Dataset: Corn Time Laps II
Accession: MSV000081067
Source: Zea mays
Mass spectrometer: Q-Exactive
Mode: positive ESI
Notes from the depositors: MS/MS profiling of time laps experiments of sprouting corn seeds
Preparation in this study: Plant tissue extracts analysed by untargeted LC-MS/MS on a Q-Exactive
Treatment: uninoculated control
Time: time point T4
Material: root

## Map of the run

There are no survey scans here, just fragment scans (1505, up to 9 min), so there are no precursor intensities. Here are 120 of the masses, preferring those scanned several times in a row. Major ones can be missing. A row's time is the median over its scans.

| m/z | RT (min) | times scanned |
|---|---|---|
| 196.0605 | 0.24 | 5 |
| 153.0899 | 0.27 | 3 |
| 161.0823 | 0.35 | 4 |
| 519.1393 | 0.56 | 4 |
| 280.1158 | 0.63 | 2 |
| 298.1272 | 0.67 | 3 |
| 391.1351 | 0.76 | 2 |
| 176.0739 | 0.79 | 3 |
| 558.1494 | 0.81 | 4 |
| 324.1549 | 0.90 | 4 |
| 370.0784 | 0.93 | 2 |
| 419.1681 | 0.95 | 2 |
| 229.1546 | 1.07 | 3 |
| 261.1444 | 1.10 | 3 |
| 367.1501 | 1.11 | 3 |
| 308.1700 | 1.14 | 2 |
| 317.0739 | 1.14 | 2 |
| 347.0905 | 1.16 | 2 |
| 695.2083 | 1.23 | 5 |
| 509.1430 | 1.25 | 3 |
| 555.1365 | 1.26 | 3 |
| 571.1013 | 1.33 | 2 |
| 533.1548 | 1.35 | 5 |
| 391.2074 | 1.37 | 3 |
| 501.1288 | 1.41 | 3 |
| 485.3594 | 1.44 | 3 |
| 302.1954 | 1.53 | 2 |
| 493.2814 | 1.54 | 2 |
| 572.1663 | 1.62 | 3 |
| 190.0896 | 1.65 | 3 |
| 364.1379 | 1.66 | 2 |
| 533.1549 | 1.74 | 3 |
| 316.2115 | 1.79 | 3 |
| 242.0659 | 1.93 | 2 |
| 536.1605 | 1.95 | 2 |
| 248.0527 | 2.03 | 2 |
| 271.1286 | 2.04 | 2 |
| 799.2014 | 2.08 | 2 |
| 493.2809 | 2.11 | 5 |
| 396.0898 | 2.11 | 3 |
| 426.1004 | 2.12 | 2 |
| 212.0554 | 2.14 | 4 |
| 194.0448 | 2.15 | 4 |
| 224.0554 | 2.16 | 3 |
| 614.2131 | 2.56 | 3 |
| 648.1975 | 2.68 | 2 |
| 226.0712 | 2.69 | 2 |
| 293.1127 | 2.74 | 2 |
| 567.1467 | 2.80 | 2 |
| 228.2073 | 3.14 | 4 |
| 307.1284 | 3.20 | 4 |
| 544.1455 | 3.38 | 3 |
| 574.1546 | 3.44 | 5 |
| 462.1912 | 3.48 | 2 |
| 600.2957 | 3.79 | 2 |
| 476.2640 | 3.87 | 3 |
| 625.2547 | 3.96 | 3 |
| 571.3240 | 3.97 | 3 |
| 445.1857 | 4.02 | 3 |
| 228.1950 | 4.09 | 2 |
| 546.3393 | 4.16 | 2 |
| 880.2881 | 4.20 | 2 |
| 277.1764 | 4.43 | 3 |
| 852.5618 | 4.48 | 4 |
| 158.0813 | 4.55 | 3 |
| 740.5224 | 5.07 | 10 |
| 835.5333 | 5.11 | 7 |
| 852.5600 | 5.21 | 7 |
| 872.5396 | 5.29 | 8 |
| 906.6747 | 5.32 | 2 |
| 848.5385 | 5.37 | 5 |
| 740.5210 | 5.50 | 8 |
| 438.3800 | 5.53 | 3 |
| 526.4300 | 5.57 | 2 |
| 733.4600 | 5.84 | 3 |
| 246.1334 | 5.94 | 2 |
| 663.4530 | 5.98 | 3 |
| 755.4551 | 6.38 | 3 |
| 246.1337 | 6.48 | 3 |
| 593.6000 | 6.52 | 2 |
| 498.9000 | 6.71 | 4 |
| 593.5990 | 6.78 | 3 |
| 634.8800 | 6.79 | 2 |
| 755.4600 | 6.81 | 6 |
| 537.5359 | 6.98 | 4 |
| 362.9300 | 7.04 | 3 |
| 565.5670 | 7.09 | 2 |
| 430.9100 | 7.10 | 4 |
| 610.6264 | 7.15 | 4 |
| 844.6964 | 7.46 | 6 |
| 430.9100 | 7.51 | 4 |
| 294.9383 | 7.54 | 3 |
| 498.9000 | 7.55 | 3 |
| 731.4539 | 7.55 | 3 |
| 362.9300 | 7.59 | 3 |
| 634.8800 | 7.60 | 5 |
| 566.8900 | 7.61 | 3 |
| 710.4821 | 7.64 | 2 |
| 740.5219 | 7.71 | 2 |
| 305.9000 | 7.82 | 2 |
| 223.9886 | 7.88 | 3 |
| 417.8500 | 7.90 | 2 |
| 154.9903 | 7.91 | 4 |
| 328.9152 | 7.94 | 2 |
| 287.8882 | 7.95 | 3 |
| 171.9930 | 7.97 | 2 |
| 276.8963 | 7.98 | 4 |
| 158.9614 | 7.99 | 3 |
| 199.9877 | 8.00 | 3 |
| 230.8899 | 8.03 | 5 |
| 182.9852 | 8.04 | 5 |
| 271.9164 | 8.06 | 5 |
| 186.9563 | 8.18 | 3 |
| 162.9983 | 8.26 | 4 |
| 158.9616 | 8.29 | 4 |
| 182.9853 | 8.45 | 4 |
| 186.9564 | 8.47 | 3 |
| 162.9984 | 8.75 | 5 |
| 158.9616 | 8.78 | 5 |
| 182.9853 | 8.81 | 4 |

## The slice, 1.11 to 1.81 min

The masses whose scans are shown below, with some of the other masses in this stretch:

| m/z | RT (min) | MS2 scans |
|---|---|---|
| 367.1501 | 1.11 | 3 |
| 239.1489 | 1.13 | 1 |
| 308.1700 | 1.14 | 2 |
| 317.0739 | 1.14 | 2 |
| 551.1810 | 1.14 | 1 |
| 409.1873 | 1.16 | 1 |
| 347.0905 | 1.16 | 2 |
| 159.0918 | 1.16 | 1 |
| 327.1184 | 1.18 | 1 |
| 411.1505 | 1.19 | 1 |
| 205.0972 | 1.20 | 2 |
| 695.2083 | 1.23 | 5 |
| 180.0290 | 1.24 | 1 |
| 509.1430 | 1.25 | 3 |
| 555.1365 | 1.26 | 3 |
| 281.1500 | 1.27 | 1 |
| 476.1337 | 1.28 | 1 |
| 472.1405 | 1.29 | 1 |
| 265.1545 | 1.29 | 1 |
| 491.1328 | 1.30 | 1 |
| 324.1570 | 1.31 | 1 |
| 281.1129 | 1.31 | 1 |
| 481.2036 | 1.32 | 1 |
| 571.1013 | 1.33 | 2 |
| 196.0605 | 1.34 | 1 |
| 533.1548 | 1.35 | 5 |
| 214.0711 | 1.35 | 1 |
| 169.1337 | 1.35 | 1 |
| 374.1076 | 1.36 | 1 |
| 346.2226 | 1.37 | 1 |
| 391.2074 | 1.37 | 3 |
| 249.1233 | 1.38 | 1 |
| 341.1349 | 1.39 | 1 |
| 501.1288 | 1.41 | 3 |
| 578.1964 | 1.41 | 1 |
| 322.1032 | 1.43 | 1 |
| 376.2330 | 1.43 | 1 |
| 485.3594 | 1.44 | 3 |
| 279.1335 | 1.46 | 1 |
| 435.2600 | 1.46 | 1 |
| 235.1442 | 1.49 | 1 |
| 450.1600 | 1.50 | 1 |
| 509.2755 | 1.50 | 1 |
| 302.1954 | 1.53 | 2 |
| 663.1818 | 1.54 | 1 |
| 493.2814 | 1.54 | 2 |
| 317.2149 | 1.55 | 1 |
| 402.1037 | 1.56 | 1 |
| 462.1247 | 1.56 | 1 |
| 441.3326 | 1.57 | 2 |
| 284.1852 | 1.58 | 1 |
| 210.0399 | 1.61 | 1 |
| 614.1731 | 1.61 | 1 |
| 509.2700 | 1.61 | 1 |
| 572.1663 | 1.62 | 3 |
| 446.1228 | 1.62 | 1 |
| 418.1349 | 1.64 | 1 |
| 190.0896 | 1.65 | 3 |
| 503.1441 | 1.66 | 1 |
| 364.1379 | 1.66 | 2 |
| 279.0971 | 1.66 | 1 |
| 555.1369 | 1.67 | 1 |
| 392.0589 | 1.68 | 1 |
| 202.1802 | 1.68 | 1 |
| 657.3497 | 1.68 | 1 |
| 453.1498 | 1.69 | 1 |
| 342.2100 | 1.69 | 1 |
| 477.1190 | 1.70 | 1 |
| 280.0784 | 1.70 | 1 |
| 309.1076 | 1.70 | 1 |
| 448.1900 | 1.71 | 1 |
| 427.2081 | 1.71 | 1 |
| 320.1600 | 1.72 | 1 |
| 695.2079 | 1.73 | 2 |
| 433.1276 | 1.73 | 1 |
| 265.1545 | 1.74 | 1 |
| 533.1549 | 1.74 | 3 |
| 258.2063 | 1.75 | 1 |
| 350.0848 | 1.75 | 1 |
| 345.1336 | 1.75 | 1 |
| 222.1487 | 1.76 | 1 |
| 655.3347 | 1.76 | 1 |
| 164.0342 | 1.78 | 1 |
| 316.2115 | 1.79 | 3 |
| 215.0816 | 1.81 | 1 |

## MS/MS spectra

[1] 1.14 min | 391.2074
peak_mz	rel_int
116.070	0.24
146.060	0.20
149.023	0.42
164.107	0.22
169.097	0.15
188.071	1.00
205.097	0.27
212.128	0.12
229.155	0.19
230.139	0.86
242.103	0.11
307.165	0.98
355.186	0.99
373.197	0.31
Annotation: Likely formula C17H30N2O8 ([M+H]+, ion C17H31N2O8+). Confidence 0.95.
Peak formulas, by exact mass:
- 116.070: C5H10NO2+
- 146.060: C9H8NO+
- 149.023: C8H5O3+
- 164.107: C10H14NO+
- 169.097: C8H13N2O2+
- 188.071: C11H10NO2+
- 205.097: C11H13N2O2+
- 212.128: C11H18NO3+ (C6H13NO5 lost)
- 229.155: C11H21N2O3+ (C6H10O5 lost)
- 230.139: C11H20NO4+ (C6H11NO4 lost)
- 242.103: C11H16NO5+ (C6H15NO3 lost)
- 307.165: C16H23N2O4+
- 355.186: C17H27N2O6+ (2 H2O lost)
- 373.197: C17H29N2O7+ (H2O lost)
Candidates for C17H30N2O8 [M+H]+, with the chance of each:
- CC(C)CC(NCC(=O)C(O)C(O)C(O)CO)C(=O)N1CCCC1C(=O)O (in silico), p=15%
- other, p=85%

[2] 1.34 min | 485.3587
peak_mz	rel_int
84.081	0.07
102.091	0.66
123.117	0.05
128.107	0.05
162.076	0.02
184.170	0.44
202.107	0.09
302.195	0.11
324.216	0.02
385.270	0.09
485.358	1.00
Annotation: Likely formula C26H48N2O6 ([M+H]+, ion C26H49N2O6+). Confidence 0.98.
Peak formulas, by exact mass:
- 84.081: C5H10N+
- 102.091: C5H12NO+
- 123.117: C9H15+
- 128.107: C7H14NO+
- 184.170: C11H22NO+
- 202.107: C9H16NO4+
- 302.195: C15H28NO5+ (C11H21NO lost)
- 385.270: C20H37N2O5+ (C6H12O lost)
- 485.358: C26H49N2O6+ precursor
Candidates for C26H48N2O6 [M+H]+, with the chance of each:
- CC1(C)CC(OC(=O)CCC(=O)OC2CC(C)(C)N(CCO)C(C)(C)C2)CC(C)(C)N1CCO, p=49%
- CCON1C(C)(C)CC(OC(=O)CCC(=O)OC2CC(C)(C)N(OCC)C(C)(C)C2)CC1(C)C, p=5%
- other, p=46%

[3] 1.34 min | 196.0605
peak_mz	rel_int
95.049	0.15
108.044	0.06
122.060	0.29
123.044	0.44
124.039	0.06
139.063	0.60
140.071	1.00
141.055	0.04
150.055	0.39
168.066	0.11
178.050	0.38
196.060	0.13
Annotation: Ion formula C9H10NO4+; adduct and structure open. Confidence 1.00.
Peak formulas, by exact mass:
- 95.049: C6H7O+ (C3H3NO3 lost)
- 108.044: C6H6NO+ (C3H4O3 lost)
- 122.060: C7H8NO+ (C2H2O3 lost)
- 123.044: C7H7O2+ (C2H3NO2 lost)
- 124.039: C6H6NO2+ (C3H4O2 lost)
- 139.063: C7H9NO2+•
- 140.071: C7H10NO2+ (C2O2 lost)
- 150.055: C8H8NO2+ (CH2O2 lost)
- 168.066: C8H10NO3+ (CO lost)
- 178.050: C9H8NO3+ (H2O lost)
- 196.060: C9H10NO4+ precursor

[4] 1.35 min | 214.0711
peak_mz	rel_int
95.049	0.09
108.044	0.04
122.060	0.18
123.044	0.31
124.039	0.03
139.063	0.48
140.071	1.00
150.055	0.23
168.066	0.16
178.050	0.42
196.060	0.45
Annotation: Likely formula C9H11NO5 ([M+H]+, ion C9H12NO5+). Confidence 1.00.
Peak formulas, by exact mass:
- 95.049: C6H7O+ (C3H5NO4 lost)
- 108.044: C6H6NO+ (C3H6O4 lost)
- 122.060: C7H8NO+ (C2H4O4 lost)
- 123.044: C7H7O2+ (C2H5NO3 lost)
- 139.063: C7H9NO2+•
- 140.071: C7H10NO2+ (C2H2O3 lost)
- 150.055: C8H8NO2+ (CH2O2 + H2O lost)
- 168.066: C8H10NO3+ (CH2O2 lost)
- 178.050: C9H8NO3+ (2 H2O lost)
- 196.060: C9H10NO4+ (H2O lost)

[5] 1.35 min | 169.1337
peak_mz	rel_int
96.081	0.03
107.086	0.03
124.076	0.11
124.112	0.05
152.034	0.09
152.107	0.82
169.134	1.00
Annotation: Ion formula C9H17N2O+; adduct and structure open. Confidence 0.98.
Peak formulas, by exact mass:
- 124.076: C7H10NO+ (C2H7N lost)
- 124.112: C8H14N+ (CH3NO lost)
- 152.107: C9H14NO+ (NH3 lost)
- 169.134: C9H17N2O+ precursor

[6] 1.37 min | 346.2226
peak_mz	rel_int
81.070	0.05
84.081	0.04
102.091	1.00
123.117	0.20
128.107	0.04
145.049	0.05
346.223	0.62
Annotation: Likely formula C17H31NO6 ([M+H]+, ion C17H32NO6+). Confidence 0.99.
Peak formulas, by exact mass:
- 81.070: C6H9+
- 84.081: C5H10N+
- 102.091: C5H12NO+
- 123.117: C9H15+
- 145.049: C6H9O4+
- 346.223: C17H32NO6+ precursor
Candidates for C17H31NO6 [M+H]+, with the chance of each:
- CC1(C)CC(OC(=O)CCC(=O)OCCO)CC(C)(C)N1CCO (in silico), p=16%
- CC1(C)CC(OCCOC(=O)CCC(=O)O)CC(C)(C)N1CCO (in silico), p=5%
- other, p=79%

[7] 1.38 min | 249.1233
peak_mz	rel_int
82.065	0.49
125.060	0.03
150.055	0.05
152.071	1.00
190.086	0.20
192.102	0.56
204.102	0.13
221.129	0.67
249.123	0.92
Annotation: Likely formula C13H16N2O3 ([M+H]+, ion C13H17N2O3+). Confidence 0.76.
Peak formulas, by exact mass:
- 82.065: C5H8N+ (C8H9NO3 lost)
- 150.055: C8H8NO2+ (C5H9NO lost)
- 152.071: C8H10NO2+ (C5H7NO lost)
- 190.086: C11H12NO2+ (C2H5NO lost)
- 192.102: C11H14NO2+ (C2H3NO lost)
- 204.102: C12H14NO2+ (CH3NO lost)
- 221.129: C12H17N2O2+ (CO lost)
- 249.123: C13H17N2O3+ precursor

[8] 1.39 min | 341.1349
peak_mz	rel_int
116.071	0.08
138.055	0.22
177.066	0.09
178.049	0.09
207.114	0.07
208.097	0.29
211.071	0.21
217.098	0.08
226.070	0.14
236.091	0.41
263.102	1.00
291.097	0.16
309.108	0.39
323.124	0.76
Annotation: Likely formula C15H20N2O7 ([M+H]+, ion C15H21N2O7+). Confidence 0.94.
Peak formulas, by exact mass:
- 116.071: C5H10NO2+
- 138.055: C7H8NO2+
- 177.066: C9H9N2O2+ (C6H12O5 lost)
- 178.049: C9H8NO3+ (C6H13NO4 lost)
- 207.114: C11H15N2O2+ (C4H6O5 lost)
- 208.097: C11H14NO3+ (C4H7NO4 lost)
- 211.071: C9H11N2O4+ (C6H10O3 lost)
- 217.098: C12H13N2O2+ (C3H8O5 lost)
- 226.070: C10H12NO5+ (C5H9NO2 lost)
- 236.091: C12H14NO4+ (C3H7NO3 lost)
- 263.102: C13H15N2O4+ (C2H6O3 lost)
- 291.097: C14H15N2O5+
- 309.108: C14H17N2O6+ (CH4O lost)
- 323.124: C15H19N2O6+ (H2O lost)

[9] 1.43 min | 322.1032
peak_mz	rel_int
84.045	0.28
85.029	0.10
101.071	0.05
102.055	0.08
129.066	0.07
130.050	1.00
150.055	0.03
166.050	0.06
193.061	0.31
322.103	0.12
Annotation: Ion formula C14H16N3O6+; adduct and structure open. Confidence 1.00.
Peak formulas, by exact mass:
- 84.045: C4H6NO+
- 85.029: C4H5O2+
- 101.071: C4H9N2O+
- 102.055: C4H8NO2+
- 129.066: C5H9N2O2+ (C9H7NO4 lost)
- 130.050: C5H8NO3+ (C9H8N2O3 lost)
- 166.050: C8H8NO3+ (C6H8N2O3 lost)
- 193.061: C9H9N2O3+ (C5H7NO3 lost)
- 322.103: C14H16N3O6+ precursor

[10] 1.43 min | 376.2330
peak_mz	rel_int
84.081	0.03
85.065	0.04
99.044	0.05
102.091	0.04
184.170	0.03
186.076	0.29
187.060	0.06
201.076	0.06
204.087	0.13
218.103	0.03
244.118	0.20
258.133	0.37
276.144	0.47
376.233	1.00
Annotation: Ion C18H34NO7+; neutral C18H33NO7, RDBE 3; structure open.
Peak formulas, by exact mass:
- 84.081: C5H10N+
- 85.065: C5H9O+
- 99.044: C5H7O2+
- 102.091: C5H12NO+
- 184.170: C11H22NO+ (C7H12O6 lost)
- 186.076: C8H12NO4+ (C10H22O3 lost)
- 187.060: C8H11O5+ (C10H23NO2 lost)
- 201.076: C9H13O5+ (C9H21NO2 lost)
- 204.087: C8H14NO5+ (C10H20O2 lost)
- 218.103: C9H16NO5+ (C9H18O2 lost)
- 244.118: C11H18NO5+ (C7H16O2 lost)
- 258.133: C12H20NO5+ (C6H14O2 lost)
- 276.144: C12H22NO6+ (C6H12O lost)
- 376.233: C18H34NO7+ precursor

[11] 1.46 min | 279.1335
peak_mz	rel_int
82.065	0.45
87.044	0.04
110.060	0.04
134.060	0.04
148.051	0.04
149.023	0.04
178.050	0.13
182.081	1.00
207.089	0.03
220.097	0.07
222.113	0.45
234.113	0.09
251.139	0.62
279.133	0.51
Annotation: Tentative composition C14H19N2O4+. Possibly formed in the source. Confidence 0.62.
Peak formulas, by exact mass:
- 82.065: C5H8N+ (C9H11NO4 lost)
- 87.044: C4H7O2+ (C10H12N2O2 lost)
- 110.060: C6H8NO+ (C8H11NO3 lost)
- 149.023: C8H5O3+ (C6H14N2O lost)
- 178.050: C9H8NO3+ (C5H11NO lost)
- 182.081: C9H12NO3+ (C5H7NO lost)
- 220.097: C12H14NO3+ (C2H5NO lost)
- 222.113: C12H16NO3+ (C2H3NO lost)
- 234.113: C13H16NO3+ (CH3NO lost)
- 251.139: C13H19N2O3+ (CO lost)
- 279.133: C14H19N2O4+ precursor

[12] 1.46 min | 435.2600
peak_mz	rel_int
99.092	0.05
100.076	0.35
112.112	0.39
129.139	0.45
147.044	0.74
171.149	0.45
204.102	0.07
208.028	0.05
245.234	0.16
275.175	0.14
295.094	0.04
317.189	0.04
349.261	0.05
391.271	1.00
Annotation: Likely formula C22H34N4O5 ([M+H]+, ion C22H35N4O5+). Confidence 0.91.
Peak formulas, by exact mass:
- 99.092: C5H11N2+
- 100.076: C5H10NO+
- 112.112: C7H14N+
- 129.139: C7H17N2+
- 147.044: C9H7O2+
- 171.149: C9H19N2O+
- 204.102: C12H14NO2+
- 245.234: C12H29N4O+ (C10H6O4 lost)
- 275.175: C16H23N2O2+ (C6H12N2O3 lost)
- 349.261: C19H33N4O2+ (C3H2O3 lost)
- 391.271: C21H35N4O3+ (CO2 lost)
Candidates for C22H34N4O5 [M+H]+, with the chance of each:
- NCCCN(CCCCNCCCNC(=O)CC(=O)O)C(=O)C=Cc1ccc(O)cc1 (in silico), p=9%
- O=C(O)CC(=O)NCCCNCCCCNCCCNC(=O)C=Cc1ccc(O)cc1 (in silico), p=5%
- other, p=86%

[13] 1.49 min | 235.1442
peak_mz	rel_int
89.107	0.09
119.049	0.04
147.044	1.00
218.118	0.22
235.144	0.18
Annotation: C13H18N2O2, [M+H]+: Coumaroyl putrescin or an isomer (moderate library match). NCCCCNC(=O)C=Cc1ccc(O)cc1.
Peak formulas, by exact mass:
- 89.107: C4H13N2+ (C9H6O2 lost)
- 119.049: C8H7O+ (C5H12N2O lost)
- 147.044: C9H7O2+ (C4H12N2 lost)
- 218.118: C13H16NO2+ (NH3 lost)
- 235.144: C13H19N2O2+ precursor

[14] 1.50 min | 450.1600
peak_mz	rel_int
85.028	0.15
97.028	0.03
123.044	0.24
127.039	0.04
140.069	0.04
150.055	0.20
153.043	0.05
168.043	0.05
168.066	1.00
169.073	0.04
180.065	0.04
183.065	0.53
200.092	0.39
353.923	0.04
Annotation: Tentative composition C18H28NO12+. Confidence 0.51.
Peak formulas, by exact mass:
- 85.028: C4H5O2+
- 123.044: C7H7O2+
- 150.055: C8H8NO2+
- 168.066: C8H10NO3+
- 180.065: C9H10NO3+
- 183.065: C9H11O4+
- 200.092: C9H14NO4+

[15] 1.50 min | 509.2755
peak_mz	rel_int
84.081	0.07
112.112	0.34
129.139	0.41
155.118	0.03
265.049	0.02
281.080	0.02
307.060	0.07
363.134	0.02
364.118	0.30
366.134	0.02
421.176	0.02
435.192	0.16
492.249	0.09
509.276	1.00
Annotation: Likely formula C28H36N4O5 ([M+H]+, ion C28H37N4O5+). Confidence 0.98.
Peak formulas, by exact mass:
- 84.081: C5H10N+
- 112.112: C7H14N+
- 129.139: C7H17N2+
- 155.118: C8H15N2O+
- 281.080: C17H13O4+
- 307.060: C18H11O5+
- 363.134: C21H19N2O4+ (C7H18N2O lost)
- 364.118: C21H18NO5+ (C7H19N3 lost)
- 366.134: C21H20NO5+ (C7H17N3 lost)
- 421.176: C24H25N2O5+ (C4H12N2 lost)
- 435.192: C25H27N2O5+ (C3H10N2 lost)
- 492.249: C28H34N3O5+ (NH3 lost)
- 509.276: C28H37N4O5+ precursor

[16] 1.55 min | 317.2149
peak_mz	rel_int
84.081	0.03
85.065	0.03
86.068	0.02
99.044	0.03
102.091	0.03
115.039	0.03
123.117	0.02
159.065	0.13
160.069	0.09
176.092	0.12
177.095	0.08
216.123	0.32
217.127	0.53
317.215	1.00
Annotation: Tentative composition C16H30NO5+. What was isolated is the M+1 isotope of that ion.

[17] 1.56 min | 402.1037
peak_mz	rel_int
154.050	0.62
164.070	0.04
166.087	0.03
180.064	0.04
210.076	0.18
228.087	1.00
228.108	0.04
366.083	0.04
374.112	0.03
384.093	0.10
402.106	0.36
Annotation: Losses from the precursor: H2O to 384.093. Ranked ion formulas (unconfirmed): C16H20NO11+ 0.71. Assuming C16H20NO11+: peaks explained: 384.093 C16H18NO10+, 228.087 C10H14NO5+, 210.076 C10H12NO4+, 164.070 C9H10NO2+, 154.050 C7H8NO3+.

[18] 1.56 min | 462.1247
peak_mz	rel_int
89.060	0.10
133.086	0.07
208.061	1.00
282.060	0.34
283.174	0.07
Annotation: Tentative composition C18H24NO13+. Confidence 0.57.
Peak formulas, by exact mass:
- 89.060: C4H9O2+
- 133.086: C6H13O3+
- 208.061: C10H10NO4+
- 282.060: C12H12NO7+ (C6H12O6 lost)

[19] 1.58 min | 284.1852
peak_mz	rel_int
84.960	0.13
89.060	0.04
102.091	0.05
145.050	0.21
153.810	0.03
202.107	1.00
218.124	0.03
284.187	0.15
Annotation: Tentative composition C15H26NO4+. Confidence 0.68.
Peak formulas, by exact mass:
- 102.091: C5H12NO+ (C10H14O3 lost)
- 145.050: C6H9O4+ (C9H17N lost)
- 202.107: C9H16NO4+ (C6H10 lost)
- 284.187: C15H26NO4+ precursor

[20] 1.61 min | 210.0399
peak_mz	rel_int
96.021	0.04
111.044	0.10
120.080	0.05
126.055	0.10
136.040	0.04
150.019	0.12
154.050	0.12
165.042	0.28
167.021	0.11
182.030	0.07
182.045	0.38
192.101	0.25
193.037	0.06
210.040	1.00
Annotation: Likely formula C9H7NO5 ([M+H]+, ion C9H8NO5+). Confidence 0.73.
Peak formulas, by exact mass:
- 96.021: C5H4O2+•
- 111.044: C6H7O2+ (C3HNO3 lost)
- 126.055: C6H8NO2+ (C3O3 lost)
- 136.040: C7H6NO2+ (C2H2O3 lost)
- 150.019: C7H4NO3+ (C2H4O2 lost)
- 154.050: C7H8NO3+ (C2O2 lost)
- 165.042: C8H7NO3+•
- 167.021: C7H5NO4+•
- 182.045: C8H8NO4+ (CO lost)
- 193.037: C9H7NO4+•
- 210.040: C9H8NO5+ precursor

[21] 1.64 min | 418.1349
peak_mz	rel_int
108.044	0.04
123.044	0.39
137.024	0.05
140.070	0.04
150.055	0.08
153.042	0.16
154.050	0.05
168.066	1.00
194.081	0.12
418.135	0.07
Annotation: Ranked ion formulas (unconfirmed): C17H24NO11+ 0.83. Top candidate: [M+NH4]+ of C17H20O11. Assuming C17H24NO11+: assigned ions: 194.081 C10H12NO3+, 168.066 C8H10NO3+, 154.050 C7H8NO3+, 150.055 C8H8NO2+, 137.024 C7H5O3+, 123.044 C7H7O2+.

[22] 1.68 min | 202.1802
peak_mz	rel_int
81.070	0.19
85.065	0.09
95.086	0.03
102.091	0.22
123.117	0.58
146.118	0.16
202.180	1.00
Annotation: Likely 4-Hydroxy-1-(2-hydroxyethyl)-2,2,6,6-tetramethylpiperidine, CC1(C)CC(O)CC(C)(C)N1CCO (C11H23NO2, [M+H]+). Confidence 0.80.
Peak formulas, by exact mass:
- 81.070: C6H9+
- 85.065: C5H9O+ (C6H15NO lost)
- 95.086: C7H11+
- 102.091: C5H12NO+ (C6H12O lost)
- 123.117: C9H15+
- 146.118: C7H16NO2+ (C4H8 lost)
- 202.180: C11H24NO2+ precursor
Candidates for C11H23NO2 [M+H]+, with the chance of each:
- 4-Hydroxy-1-(2-hydroxyethyl)-2,2,6,6-tetramethylpiperidine, CC1(C)CC(O)CC(C)(C)N1CCO, p=80%
- 1-(1-hydroxyethyl)-2,2,6,6-tetramethylpiperidin-4-ol, CC(O)N1C(C)(C)CC(O)CC1(C)C, p=5%
- other, p=15%

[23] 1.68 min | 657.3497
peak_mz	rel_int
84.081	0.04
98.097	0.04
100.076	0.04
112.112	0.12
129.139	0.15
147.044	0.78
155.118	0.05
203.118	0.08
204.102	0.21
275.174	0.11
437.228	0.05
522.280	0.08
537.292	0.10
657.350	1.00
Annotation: Tentative composition C34H49N4O9+. Confidence 0.74.
Peak formulas, by exact mass:
- 84.081: C5H10N+
- 98.097: C6H12N+
- 100.076: C5H10NO+
- 112.112: C7H14N+
- 129.139: C7H17N2+
- 147.044: C9H7O2+
- 155.118: C8H15N2O+
- 203.118: C12H15N2O+
- 204.102: C12H14NO2+
- 275.174: C16H23N2O2+
- 437.228: C22H33N2O7+
- 522.280: C26H40N3O8+ (C8H9NO lost)
- 537.292: C26H41N4O8+ (C8H8O lost)
- 657.350: C34H49N4O9+ precursor
Candidates for C34H48N4O9 [M+H]+, with the chance of each:
- O=C1CC(c2ccc(O)cc2)NCCCNCCCCN(C(=O)C=Cc2ccc(OC3OC(CO)C(O)C(O)C3O)cc2)CCCN1 (in silico), p=11%
- O=C1CC(c2ccc(OC3OC(CO)C(O)C(O)C3O)cc2)NCCCNCCCCN(C(=O)C=Cc2ccc(O)cc2)CCCN1 (in silico), p=3%
- other, p=86%

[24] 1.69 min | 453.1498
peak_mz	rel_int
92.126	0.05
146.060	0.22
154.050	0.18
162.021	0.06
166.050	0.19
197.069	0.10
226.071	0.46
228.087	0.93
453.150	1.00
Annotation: Tentative composition C19H22N6NaO6+. Another ion of the same compound would help confirm this. Confidence 0.84.
Peak formulas, by exact mass:
- 146.060: C9H8NO+
- 154.050: C7H8NO3+
- 166.050: C8H8NO3+
- 197.069: C10H10N2NaO+
- 453.150: C19H22N6NaO6+ precursor

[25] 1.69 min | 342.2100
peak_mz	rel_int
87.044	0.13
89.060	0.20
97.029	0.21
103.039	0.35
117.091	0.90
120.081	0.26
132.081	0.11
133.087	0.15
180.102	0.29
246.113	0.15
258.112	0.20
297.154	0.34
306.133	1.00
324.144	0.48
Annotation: Small ions: 133.087 C6H13O3+, 132.081 C9H10N+, 120.081 C8H10N+, 103.039 C4H7O3+, 97.029 C5H5O2+, 89.060 C4H9O2+, 87.044 C4H7O2+.

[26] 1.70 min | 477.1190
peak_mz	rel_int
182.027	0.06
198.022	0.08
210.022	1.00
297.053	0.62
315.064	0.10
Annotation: Likely formula C18H24N2O11S ([M+H]+, ion C18H25N2O11S+). Confidence 0.72.
Peak formulas, by exact mass:
- 182.027: C8H8NO2S+
- 198.022: C8H8NO3S+
- 210.022: C9H8NO3S+
- 297.053: C12H13N2O5S+ (C6H12O6 lost)
- 315.064: C12H15N2O6S+ (C6H10O5 lost)

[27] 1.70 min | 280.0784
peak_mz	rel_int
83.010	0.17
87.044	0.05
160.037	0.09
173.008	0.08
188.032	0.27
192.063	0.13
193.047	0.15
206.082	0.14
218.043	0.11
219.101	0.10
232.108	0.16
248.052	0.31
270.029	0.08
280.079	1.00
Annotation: Likely formula C11H15NO6 ([M+Na]+, ion C11H15NNaO6+). Another ion of the same compound would help confirm this. Confidence 0.71.
Peak formulas, by exact mass:
- 83.010: C2H4NaO2+ (C9H11NO4 lost)
- 87.044: C4H7O2+ (C7H8NNaO4 lost)
- 160.037: C7H7NNaO2+ (C4H8O4 lost)
- 173.008: C6H5O6+ (C5H10NNa lost)
- 188.032: C8H7NNaO3+ (C3H8O3 lost)
- 192.063: C8H11NNaO3+ (C3H4O3 lost)
- 193.047: C8H10NaO4+ (C3H5NO2 lost)
- 206.082: C11H12NO3+
- 218.043: C9H9NNaO4+ (C2H6O2 lost)
- 248.052: C10H11NNaO5+ (CH4O lost)
- 280.079: C11H15NNaO6+ precursor

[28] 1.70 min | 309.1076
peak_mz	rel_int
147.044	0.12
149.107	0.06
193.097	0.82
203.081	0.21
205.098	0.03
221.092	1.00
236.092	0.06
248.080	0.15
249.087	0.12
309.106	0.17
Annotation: Reads as calcium adduct ion (CaC8H21N4O6+). Confidence 0.58.

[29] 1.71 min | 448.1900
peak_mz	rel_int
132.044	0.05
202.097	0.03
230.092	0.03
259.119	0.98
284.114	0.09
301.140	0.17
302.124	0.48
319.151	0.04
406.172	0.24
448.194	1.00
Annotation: Ranked ion formulas (unconfirmed): C18H30N3O10+ 0.48.

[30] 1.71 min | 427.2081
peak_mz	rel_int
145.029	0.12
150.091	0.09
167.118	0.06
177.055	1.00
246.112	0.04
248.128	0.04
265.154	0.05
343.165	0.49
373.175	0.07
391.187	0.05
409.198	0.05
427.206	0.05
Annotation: Likely formula C20H30N2O8 ([M+H]+, ion C20H31N2O8+). Confidence 0.98.
Peak formulas, by exact mass:
- 145.029: C9H5O2+
- 150.091: C9H12NO+
- 167.118: C9H15N2O+
- 177.055: C10H9O3+
- 246.112: C14H16NO3+ (C6H15NO5 lost)
- 248.128: C14H18NO3+ (C6H13NO5 lost)
- 265.154: C14H21N2O3+ (C6H10O5 lost)
- 343.165: C19H23N2O4+
- 373.175: C20H25N2O5+ (3 H2O lost)
- 391.187: C20H27N2O6+ (2 H2O lost)
- 409.198: C20H29N2O7+ (H2O lost)
- 427.206: C20H31N2O8+ precursor
Candidates for C20H30N2O8 [M+H]+, with the chance of each:
- COc1cc(C=CC(=O)NCCCCNCC(=O)C(O)C(O)C(O)CO)ccc1O (in silico), p=22%
- other, p=78%

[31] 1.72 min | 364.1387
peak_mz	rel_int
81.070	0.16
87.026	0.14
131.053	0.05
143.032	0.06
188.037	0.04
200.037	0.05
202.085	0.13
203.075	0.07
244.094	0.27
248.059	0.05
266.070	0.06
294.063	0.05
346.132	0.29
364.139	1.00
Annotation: Losses from the precursor: C6H10O5 to 202.085. Small ions: 81.070 C6H9+.

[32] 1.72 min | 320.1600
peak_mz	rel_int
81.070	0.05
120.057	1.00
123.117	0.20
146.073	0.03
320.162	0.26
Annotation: Tentative composition C16H22N3O4+. Another ion of the same compound would help confirm this. Confidence 0.70.
Peak formulas, by exact mass:
- 81.070: C6H9+
- 120.057: C8H8O+•
- 123.117: C9H15+ (C7H7N3O4 lost)
- 320.162: C16H22N3O4+ precursor

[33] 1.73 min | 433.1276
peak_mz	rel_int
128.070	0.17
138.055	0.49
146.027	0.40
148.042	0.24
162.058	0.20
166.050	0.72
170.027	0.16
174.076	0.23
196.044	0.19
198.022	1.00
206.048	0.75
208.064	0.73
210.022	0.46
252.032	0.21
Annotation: Ranked ion formulas (unconfirmed): C17H25N2O9S+ 0.34.

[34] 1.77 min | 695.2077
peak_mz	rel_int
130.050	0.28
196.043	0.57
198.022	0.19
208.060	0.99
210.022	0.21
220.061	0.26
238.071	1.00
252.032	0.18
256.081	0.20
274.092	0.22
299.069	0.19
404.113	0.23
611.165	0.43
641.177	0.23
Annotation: Losses from the precursor: 3 H2O to 641.177. Small ions: 130.050 C5H8NO3+.

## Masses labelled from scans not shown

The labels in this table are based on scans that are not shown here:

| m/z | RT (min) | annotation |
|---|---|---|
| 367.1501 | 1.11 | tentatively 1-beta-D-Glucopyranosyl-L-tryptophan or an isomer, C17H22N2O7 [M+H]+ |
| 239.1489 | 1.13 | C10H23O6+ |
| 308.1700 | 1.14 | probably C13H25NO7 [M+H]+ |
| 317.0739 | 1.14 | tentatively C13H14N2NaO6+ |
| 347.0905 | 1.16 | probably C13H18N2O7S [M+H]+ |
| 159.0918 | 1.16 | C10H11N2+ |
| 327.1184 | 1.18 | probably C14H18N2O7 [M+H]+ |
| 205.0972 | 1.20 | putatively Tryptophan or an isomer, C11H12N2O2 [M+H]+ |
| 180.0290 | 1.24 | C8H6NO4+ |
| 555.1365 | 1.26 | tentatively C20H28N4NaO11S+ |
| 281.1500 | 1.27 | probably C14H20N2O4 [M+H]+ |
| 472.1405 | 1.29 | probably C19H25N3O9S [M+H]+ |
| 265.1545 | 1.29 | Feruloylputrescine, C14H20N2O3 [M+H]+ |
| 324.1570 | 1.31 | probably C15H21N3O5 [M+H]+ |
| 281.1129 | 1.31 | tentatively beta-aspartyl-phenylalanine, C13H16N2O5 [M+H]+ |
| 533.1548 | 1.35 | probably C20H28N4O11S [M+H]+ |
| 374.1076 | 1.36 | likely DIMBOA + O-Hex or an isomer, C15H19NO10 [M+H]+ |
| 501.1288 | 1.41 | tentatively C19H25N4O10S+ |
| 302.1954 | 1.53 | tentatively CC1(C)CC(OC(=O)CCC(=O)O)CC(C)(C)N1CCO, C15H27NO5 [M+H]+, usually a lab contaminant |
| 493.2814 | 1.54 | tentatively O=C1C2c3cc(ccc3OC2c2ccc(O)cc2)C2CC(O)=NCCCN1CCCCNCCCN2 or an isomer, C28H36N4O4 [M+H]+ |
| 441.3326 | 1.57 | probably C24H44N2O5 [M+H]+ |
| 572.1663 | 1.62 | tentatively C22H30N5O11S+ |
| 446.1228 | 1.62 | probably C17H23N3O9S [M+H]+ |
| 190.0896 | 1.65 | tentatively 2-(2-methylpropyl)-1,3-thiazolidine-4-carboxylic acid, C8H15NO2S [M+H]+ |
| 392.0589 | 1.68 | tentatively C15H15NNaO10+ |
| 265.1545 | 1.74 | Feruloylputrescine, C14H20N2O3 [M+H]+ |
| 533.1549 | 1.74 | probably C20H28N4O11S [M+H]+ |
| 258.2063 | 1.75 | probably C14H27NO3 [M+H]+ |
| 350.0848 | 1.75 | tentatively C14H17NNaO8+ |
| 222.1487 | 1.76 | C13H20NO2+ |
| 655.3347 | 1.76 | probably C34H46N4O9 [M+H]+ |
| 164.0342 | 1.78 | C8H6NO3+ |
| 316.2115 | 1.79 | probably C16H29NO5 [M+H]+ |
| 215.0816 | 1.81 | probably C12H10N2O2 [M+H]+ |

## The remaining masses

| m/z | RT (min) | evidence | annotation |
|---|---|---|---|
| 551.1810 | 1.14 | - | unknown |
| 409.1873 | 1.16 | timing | probably [2M+H]+ of the molecule that gives 205.0972 (putatively Tryptophan or an isomer) |
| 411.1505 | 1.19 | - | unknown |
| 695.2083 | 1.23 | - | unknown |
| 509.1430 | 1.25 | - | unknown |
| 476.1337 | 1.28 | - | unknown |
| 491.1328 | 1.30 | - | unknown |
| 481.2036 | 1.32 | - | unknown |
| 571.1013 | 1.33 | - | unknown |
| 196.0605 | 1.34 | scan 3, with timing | probably [M+H-H2O]+ of the molecule that gives 214.0711 (C9H11NO5) |
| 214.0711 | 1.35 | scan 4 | probably C9H11NO5 [M+H]+ |
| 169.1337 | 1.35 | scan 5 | C9H17N2O+ |
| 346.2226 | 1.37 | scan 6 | probably C17H31NO6 [M+H]+ |
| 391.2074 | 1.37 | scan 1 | probably C17H30N2O8 [M+H]+ |
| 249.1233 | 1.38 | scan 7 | probably C13H16N2O3 [M+H]+ |
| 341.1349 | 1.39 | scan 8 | probably C15H20N2O7 [M+H]+ |
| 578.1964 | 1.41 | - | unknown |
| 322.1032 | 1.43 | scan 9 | C14H16N3O6+ |
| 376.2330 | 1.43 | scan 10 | C18H34NO7+ |
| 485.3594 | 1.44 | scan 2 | probably C26H48N2O6 [M+H]+ |
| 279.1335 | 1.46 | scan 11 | tentatively C14H19N2O4+ |
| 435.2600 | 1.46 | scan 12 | probably C22H34N4O5 [M+H]+ |
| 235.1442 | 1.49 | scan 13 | tentatively Coumaroyl putrescin or an isomer, C13H18N2O2 [M+H]+ |
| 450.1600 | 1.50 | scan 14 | tentatively C18H28NO12+ |
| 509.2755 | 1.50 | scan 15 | probably C28H36N4O5 [M+H]+ |
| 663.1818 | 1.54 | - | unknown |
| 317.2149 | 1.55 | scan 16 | perhaps an isotope peak of C16H30NO5+ |
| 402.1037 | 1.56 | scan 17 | unknown |
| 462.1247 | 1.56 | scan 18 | tentatively C18H24NO13+ |
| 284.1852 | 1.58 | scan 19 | tentatively C15H26NO4+ |
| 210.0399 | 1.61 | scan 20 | probably C9H7NO5 [M+H]+ |
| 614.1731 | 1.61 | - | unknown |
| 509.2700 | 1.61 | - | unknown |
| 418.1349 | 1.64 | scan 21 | unknown |
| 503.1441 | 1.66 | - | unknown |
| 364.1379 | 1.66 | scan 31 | unknown |
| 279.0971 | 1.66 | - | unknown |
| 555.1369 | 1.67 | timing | probably [M+Na]+ of the molecule that gives 533.1549 (C20H28N4O11S) |
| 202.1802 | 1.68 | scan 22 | likely 4-Hydroxy-1-(2-hydroxyethyl)-2,2,6,6-tetramethylpiperidine, C11H23NO2 [M+H]+, usually a lab contaminant |
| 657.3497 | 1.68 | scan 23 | tentatively C34H49N4O9+ |
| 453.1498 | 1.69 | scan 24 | tentatively C19H22N6NaO6+ |
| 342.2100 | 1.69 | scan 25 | unknown |
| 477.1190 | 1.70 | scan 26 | probably C18H24N2O11S [M+H]+ |
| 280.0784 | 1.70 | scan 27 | probably C11H15NO6 [M+Na]+ |
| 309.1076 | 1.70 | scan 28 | probably a calcium adduct ion |
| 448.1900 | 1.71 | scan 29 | unknown |
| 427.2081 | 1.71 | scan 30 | probably C20H30N2O8 [M+H]+ |
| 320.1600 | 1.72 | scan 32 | tentatively C16H22N3O4+ |
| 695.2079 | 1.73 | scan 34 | unknown |
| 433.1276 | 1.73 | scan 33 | unknown |
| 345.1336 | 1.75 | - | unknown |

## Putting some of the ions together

- At 1.20 min, 2 masses probably come from one molecule, putatively Tryptophan or an isomer (C11H12N2O2): 205.0972 [M+H]+ and 409.1873 [2M+H]+.
- At 1.35 min, 2 masses probably come from one molecule, C9H11NO5: 214.0711 [M+H]+ and 196.0605 [M+H-H2O]+.
- At 1.74 min, 2 masses probably come from one molecule, C20H28N4O11S: 533.1549 [M+H]+ and 555.1369 [M+Na]+.